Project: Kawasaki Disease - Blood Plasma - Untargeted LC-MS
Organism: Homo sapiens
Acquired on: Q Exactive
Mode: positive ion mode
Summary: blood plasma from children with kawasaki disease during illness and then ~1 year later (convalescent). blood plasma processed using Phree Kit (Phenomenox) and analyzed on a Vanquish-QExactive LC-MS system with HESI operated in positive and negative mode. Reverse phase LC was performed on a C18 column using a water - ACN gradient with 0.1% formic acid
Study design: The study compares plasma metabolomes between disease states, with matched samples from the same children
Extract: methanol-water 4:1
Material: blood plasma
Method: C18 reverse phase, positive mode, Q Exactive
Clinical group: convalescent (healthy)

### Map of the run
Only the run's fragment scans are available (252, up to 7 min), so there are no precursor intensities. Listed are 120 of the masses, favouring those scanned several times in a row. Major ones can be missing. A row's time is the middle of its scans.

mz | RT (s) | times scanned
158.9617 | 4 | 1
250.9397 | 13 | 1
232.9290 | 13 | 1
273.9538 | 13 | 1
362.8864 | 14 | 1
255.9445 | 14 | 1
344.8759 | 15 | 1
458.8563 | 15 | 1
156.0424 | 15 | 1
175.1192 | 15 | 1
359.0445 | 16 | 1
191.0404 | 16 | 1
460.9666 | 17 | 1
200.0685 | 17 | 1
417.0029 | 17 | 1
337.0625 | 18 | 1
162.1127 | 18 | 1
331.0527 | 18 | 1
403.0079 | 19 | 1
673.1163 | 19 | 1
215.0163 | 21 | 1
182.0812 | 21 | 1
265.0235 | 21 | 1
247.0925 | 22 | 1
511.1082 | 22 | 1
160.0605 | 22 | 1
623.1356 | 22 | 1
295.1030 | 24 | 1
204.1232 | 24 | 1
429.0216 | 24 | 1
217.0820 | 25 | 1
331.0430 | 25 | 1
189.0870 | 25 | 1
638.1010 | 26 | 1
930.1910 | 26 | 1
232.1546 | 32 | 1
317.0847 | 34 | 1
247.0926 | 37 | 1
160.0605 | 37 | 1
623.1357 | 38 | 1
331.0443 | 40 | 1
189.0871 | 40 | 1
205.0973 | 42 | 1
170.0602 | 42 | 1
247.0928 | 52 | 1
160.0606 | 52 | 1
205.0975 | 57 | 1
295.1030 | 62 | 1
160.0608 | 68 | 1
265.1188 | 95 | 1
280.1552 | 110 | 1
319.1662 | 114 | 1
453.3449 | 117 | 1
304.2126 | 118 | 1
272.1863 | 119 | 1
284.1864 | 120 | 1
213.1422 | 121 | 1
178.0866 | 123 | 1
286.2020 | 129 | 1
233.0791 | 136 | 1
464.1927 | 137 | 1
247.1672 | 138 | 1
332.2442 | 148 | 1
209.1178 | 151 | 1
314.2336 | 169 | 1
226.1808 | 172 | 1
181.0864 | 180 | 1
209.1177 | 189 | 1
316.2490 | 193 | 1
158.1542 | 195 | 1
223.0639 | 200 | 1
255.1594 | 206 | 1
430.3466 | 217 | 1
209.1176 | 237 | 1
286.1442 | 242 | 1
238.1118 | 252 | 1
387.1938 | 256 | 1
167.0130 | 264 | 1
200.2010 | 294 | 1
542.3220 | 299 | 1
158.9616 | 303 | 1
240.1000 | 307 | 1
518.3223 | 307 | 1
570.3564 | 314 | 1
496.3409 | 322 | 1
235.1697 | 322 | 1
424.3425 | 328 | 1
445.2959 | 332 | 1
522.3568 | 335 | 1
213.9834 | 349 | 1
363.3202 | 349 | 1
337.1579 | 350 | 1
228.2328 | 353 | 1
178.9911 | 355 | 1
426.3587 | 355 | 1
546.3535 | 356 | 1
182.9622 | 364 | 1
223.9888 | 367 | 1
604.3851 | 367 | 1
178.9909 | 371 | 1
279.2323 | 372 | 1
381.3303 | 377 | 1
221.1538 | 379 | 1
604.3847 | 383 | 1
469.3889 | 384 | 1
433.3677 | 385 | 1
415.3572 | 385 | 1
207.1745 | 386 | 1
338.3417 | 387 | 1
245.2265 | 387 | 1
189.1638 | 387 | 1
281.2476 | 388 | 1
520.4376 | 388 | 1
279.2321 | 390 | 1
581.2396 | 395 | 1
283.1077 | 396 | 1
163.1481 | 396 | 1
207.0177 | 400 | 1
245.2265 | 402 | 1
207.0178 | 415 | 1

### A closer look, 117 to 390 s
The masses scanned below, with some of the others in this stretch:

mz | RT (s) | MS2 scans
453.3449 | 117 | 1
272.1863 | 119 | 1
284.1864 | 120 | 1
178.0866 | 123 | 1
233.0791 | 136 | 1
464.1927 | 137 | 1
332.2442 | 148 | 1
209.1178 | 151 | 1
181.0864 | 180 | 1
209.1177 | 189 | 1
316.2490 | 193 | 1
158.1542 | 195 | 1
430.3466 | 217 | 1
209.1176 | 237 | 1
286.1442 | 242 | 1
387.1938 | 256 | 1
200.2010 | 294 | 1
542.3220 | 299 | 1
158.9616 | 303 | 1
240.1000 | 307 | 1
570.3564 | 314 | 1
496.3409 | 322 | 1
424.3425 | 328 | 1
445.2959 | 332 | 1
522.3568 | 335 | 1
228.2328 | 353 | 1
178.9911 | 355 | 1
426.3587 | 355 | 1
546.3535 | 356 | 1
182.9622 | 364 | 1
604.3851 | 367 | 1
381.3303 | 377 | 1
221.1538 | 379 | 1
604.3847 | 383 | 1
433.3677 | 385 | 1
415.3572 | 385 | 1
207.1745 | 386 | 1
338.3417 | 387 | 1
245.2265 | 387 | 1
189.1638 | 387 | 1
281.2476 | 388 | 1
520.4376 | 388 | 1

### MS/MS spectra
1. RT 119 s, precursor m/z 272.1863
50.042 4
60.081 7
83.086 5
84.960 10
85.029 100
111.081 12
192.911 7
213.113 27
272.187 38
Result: Fragments are those of a acylcarnitine. Mass fits CAR 7:1, C14H25NO4, as [M+H]+. The chain is known only by its carbons and double bonds.
Peak assignments:
- m/z 272.187 precursor
- m/z 213.113 C11H17O4+ (loss of C3H9N)
- m/z 111.081 C7H11O+
- m/z 85.029 C4H5O2+
- m/z 83.086 C6H11+
- m/z 60.081 C3H10N+

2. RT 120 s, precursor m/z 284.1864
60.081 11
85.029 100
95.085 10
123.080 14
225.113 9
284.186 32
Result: [M+H]+ of CAR 8:2, C15H25NO4 (rule-based lipid annotation).
Peak assignments:
- m/z 284.186 precursor
- m/z 225.113 C12H17O4+ (loss of C3H9N)
- m/z 123.080 C8H11O+
- m/z 95.085 C7H11+
- m/z 85.029 C4H5O2+
- m/z 60.081 C3H10N+

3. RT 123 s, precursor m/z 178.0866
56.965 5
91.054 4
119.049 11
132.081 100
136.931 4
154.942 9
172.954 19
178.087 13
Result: C10H12NO2+; most likely C10H11NO2 as [M+H]+. No structure assigned.
Peak assignments:
- m/z 178.087 precursor
- m/z 132.081 C9H10N+ (loss of CH2O2)
- m/z 119.049 C8H7O+ (loss of C2H5NO)
- m/z 91.054 C7H7+ (loss of C3H5NO2)
Structure candidates for C10H11NO2 [M+H]+, most likely first:
- 1,2,3,4-Tetrahydroisoquinoline-3-carboxylic acid, O=C(O)C1Cc2ccccc2CN1 0.11
- O=C(O)C1NCCc2ccccc21 0.03
- none of these 0.86

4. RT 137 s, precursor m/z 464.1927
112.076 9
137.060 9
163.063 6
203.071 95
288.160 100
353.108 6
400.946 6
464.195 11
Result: C23H30NO9+; most likely C23H29NO9 as [M+H]+. No structure assigned.
Peak assignments:
- m/z 464.195 precursor
- m/z 288.160 C17H22NO3+
- m/z 203.071 C12H11O3+
- m/z 137.060 C8H9O2+
- m/z 112.076 C6H10NO+
Structure candidates for C23H29NO9 [M+H]+, most likely first:
- COc1cc(C=CC=CC(=O)N2CCCCC2)ccc1OC1OC(C(=O)O)C(O)C(O)C1O (in silico) 0.21
- COc1ccc(C=CC=CC(=O)N2CCCCC2)cc1OC1OC(C(=O)O)C(O)C(O)C1O (in silico) 0.03
- none of these 0.76

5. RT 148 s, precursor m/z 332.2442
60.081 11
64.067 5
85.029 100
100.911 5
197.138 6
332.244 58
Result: CAR 10:0;O, C17H33NO5, [M+H]+; acylcarnitine by its class-specific fragments.
Peak assignments:
- m/z 332.244 precursor
- m/z 85.029 C4H5O2+
- m/z 60.081 C3H10N+

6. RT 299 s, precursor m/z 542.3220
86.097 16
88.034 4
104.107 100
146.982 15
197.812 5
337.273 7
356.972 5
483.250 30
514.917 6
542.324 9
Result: C26H50NNaO7P+; most likely C26H50NO7P as [M+Na]+. No structure assigned.
Peak assignments:
- m/z 542.324 precursor
- m/z 483.250 C23H41NaO7P+ (loss of C3H9N)
- m/z 146.982 C2H5NaO4P+
- m/z 104.107 C5H14NO+
- m/z 86.097 C5H12N+

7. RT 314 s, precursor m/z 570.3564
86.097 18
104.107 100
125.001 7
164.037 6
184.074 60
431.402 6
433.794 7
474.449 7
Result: Fragments are those of a lysophosphatidylcholine. Mass fits LPC 22:5, C30H52NO7P, as [M+H]+.
Peak assignments:
- m/z 184.074 C5H15NO4P+
- m/z 125.001 C2H6O4P+
- m/z 104.107 C5H14NO+
- m/z 86.097 C5H12N+

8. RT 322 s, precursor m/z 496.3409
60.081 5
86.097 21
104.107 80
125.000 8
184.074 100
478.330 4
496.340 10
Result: Fragments are those of a lysophosphatidylcholine. Mass fits LPC 16:0, C24H50NO7P, as [M+H]+.
Peak assignments:
- m/z 496.340 precursor
- m/z 478.330 C24H49NO6P+ (loss of H2O)
- m/z 184.074 C5H15NO4P+
- m/z 125.000 C2H6O4P+
- m/z 104.107 C5H14NO+
- m/z 86.097 C5H12N+
- m/z 60.081 C3H10N+

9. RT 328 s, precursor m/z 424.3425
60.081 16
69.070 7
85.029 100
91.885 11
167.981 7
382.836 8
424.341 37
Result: The ion is C25H46NO4+. Class: Fatty Acyls.
Peak assignments:
- m/z 424.341 precursor
- m/z 85.029 C4H5O2+
- m/z 69.070 C5H9+
- m/z 60.081 C3H10N+

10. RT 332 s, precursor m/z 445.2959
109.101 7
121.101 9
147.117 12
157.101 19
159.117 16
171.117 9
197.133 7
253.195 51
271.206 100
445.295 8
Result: C27H41O5+; most likely C27H40O5 as [M+H]+. No structure assigned.
Peak assignments:
- m/z 445.295 precursor
- m/z 271.206 C19H27O+
- m/z 253.195 C19H25+
- m/z 197.133 C15H17+
- m/z 171.117 C13H15+
- m/z 159.117 C12H15+
- m/z 157.101 C12H13+
- m/z 147.117 C11H15+
- m/z 121.101 C9H13+
- m/z 109.101 C8H13+

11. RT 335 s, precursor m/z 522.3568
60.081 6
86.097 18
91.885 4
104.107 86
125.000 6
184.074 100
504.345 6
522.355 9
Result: Level 3: LPC 18:1 | C26H52NO7P | [M+H]+.
Peak assignments:
- m/z 522.355 precursor
- m/z 504.345 C26H51NO6P+ (loss of H2O)
- m/z 184.074 C5H15NO4P+
- m/z 125.000 C2H6O4P+
- m/z 104.107 C5H14NO+
- m/z 86.097 C5H12N+
- m/z 60.081 C3H10N+

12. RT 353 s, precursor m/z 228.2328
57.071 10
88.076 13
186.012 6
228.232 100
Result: C14H30NO+; most likely C14H29NO as [M+H]+. No structure assigned.
Peak assignments:
- m/z 228.232 precursor
- m/z 88.076 C4H10NO+
- m/z 57.071 C4H9+
Structure candidates for C14H29NO [M+H]+, most likely first:
- Tetradecanamide, CCCCCCCCCCCCCC(N)=O 0.38
- 4-decylmorpholine, CCCCCCCCCCN1CCOCC1 0.06
- CC(=O)NCCCCCCCCCC(C)C (in silico) 0.06
- none of these 0.50

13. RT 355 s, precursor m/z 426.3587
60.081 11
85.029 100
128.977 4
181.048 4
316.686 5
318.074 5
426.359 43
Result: The ion is C25H48NO4+.
Peak assignments:
- m/z 426.359 precursor
- m/z 85.029 C4H5O2+
- m/z 60.081 C3H10N+

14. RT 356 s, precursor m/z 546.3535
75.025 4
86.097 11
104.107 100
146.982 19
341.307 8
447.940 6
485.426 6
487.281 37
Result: C26H54NO7P, seen as [M+Na]+: LPC 18:0.
Peak assignments:
- m/z 487.281 C23H45NaO7P+ (loss of C3H9N)
- m/z 341.307 C21H41O3+
- m/z 146.982 C2H5NaO4P+
- m/z 104.107 C5H14NO+
- m/z 86.097 C5H12N+

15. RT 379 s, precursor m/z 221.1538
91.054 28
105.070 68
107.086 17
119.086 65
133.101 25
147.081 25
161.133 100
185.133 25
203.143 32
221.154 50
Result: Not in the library, but it fragments like 8a-methyl-3,5-dimethylidene-dodecahydronaphtho[2,3-b]furan-2-one (C=C1C(=O)OC2CC3(C)CCCC(=C)C3CC12) offset by -12.0000 = -C. That gives C14H20O2 ([M+H]+). The formula is firmer than the structure.
Peak assignments:
- m/z 221.154 precursor
- m/z 203.143 C14H19O+ (loss of H2O)
- m/z 185.133 C14H17+ (loss of 2 H2O)
- m/z 161.133 C12H17+ (loss of C2H4O2)
- m/z 147.081 C10H11O+ (loss of C4H10O)
- m/z 133.101 C10H13+ (loss of C4H8O2)
- m/z 119.086 C9H11+
- m/z 107.086 C8H11+
- m/z 105.070 C8H9+
- m/z 91.054 C7H7+

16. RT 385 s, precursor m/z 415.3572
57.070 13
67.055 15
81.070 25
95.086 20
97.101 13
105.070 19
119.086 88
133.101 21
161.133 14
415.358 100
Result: The ion is C28H47O2+.
Peak assignments:
- m/z 415.358 precursor
- m/z 161.133 C12H17+
- m/z 133.101 C10H13+
- m/z 119.086 C9H11+
- m/z 105.070 C8H9+
- m/z 97.101 C7H13+
- m/z 95.086 C7H11+
- m/z 81.070 C6H9+
- m/z 67.055 C5H7+
- m/z 57.070 C4H9+

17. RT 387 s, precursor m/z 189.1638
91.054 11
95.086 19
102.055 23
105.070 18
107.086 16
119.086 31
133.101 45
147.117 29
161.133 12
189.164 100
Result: The ion is C14H21+.
Peak assignments:
- m/z 189.164 precursor
- m/z 161.133 C12H17+ (loss of C2H4)
- m/z 147.117 C11H15+ (loss of C3H6)
- m/z 133.101 C10H13+ (loss of C4H8)
- m/z 119.086 C9H11+ (loss of C5H10)
- m/z 107.086 C8H11+ (loss of C6H10)
- m/z 105.070 C8H9+ (loss of C6H12)
- m/z 95.086 C7H11+ (loss of C7H10)
- m/z 91.054 C7H7+ (loss of C7H14)
Structure candidates for C14H22O [M+H-H2O]+, most likely first:
- C=C(C)C1CCC2(C)CCC(O)C=C2C1 0.09
- CC1(O)CCC2C=CCC3C(C21)C3(C)C (in silico) 0.03
- CC1=CC2(C=CC(C)O2)C(C(C)C)CC1 0.03
- none of these 0.85

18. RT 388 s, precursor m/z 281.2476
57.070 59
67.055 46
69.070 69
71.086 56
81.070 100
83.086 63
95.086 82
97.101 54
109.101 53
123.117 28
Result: The ion is C18H33O2+. Class: Fatty Acyls.
Peak assignments:
- m/z 123.117 C9H15+
- m/z 109.101 C8H13+
- m/z 97.101 C7H13+
- m/z 95.086 C7H11+
- m/z 83.086 C6H11+
- m/z 81.070 C6H9+
- m/z 71.086 C5H11+
- m/z 69.070 C5H9+
- m/z 67.055 C5H7+
- m/z 57.070 C4H9+

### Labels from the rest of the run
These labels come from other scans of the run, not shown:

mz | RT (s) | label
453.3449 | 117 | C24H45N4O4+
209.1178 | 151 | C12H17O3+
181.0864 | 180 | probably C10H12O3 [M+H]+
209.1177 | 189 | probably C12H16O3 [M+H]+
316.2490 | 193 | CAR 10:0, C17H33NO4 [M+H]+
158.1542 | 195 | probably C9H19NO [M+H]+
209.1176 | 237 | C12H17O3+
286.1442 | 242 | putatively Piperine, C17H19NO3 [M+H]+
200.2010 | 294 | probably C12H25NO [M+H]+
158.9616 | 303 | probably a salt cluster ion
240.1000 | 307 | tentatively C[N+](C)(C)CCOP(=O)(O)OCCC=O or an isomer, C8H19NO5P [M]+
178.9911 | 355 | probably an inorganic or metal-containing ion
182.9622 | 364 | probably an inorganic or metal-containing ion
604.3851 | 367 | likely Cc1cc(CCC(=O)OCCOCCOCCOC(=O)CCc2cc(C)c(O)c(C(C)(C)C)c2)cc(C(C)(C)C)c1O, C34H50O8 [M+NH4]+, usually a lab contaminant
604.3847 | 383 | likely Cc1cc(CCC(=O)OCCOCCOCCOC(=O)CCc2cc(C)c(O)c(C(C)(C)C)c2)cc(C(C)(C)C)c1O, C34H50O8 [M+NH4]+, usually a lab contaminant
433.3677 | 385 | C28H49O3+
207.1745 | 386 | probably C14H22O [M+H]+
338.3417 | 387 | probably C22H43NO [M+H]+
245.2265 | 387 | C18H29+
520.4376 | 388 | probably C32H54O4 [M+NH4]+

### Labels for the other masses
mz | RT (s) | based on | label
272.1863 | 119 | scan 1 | CAR 7:1, C14H25NO4 [M+H]+
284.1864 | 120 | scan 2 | CAR 8:2, C15H25NO4 [M+H]+
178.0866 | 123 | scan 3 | probably C10H11NO2 [M+H]+
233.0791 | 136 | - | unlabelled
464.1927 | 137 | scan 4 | probably C23H29NO9 [M+H]+
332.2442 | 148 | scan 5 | CAR 10:0;O, C17H33NO5 [M+H]+
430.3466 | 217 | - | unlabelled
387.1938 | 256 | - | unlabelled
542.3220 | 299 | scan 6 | probably C26H50NO7P [M+Na]+
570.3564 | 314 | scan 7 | LPC 22:5, C30H52NO7P [M+H]+
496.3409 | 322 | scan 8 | LPC 16:0, C24H50NO7P [M+H]+
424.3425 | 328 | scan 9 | C25H46NO4+
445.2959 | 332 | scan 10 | probably C27H40O5 [M+H]+
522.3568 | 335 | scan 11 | LPC 18:1, C26H52NO7P [M+H]+
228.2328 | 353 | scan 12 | probably C14H29NO [M+H]+
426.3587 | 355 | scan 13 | C25H48NO4+
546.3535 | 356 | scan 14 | putatively LPC 18:0, C26H54NO7P [M+Na]+
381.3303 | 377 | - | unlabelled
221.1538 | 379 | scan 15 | probably C14H20O2 [M+H]+
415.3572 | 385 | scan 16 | C28H47O2+
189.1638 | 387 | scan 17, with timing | probably [M+H-H2O]+ of the molecule that gives 207.1745 (C14H22O)
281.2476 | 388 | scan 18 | C18H33O2+

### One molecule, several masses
- At 386 s, 2 masses probably come from one molecule, C14H22O: 207.1745 [M+H]+ and 189.1638 [M+H-H2O]+.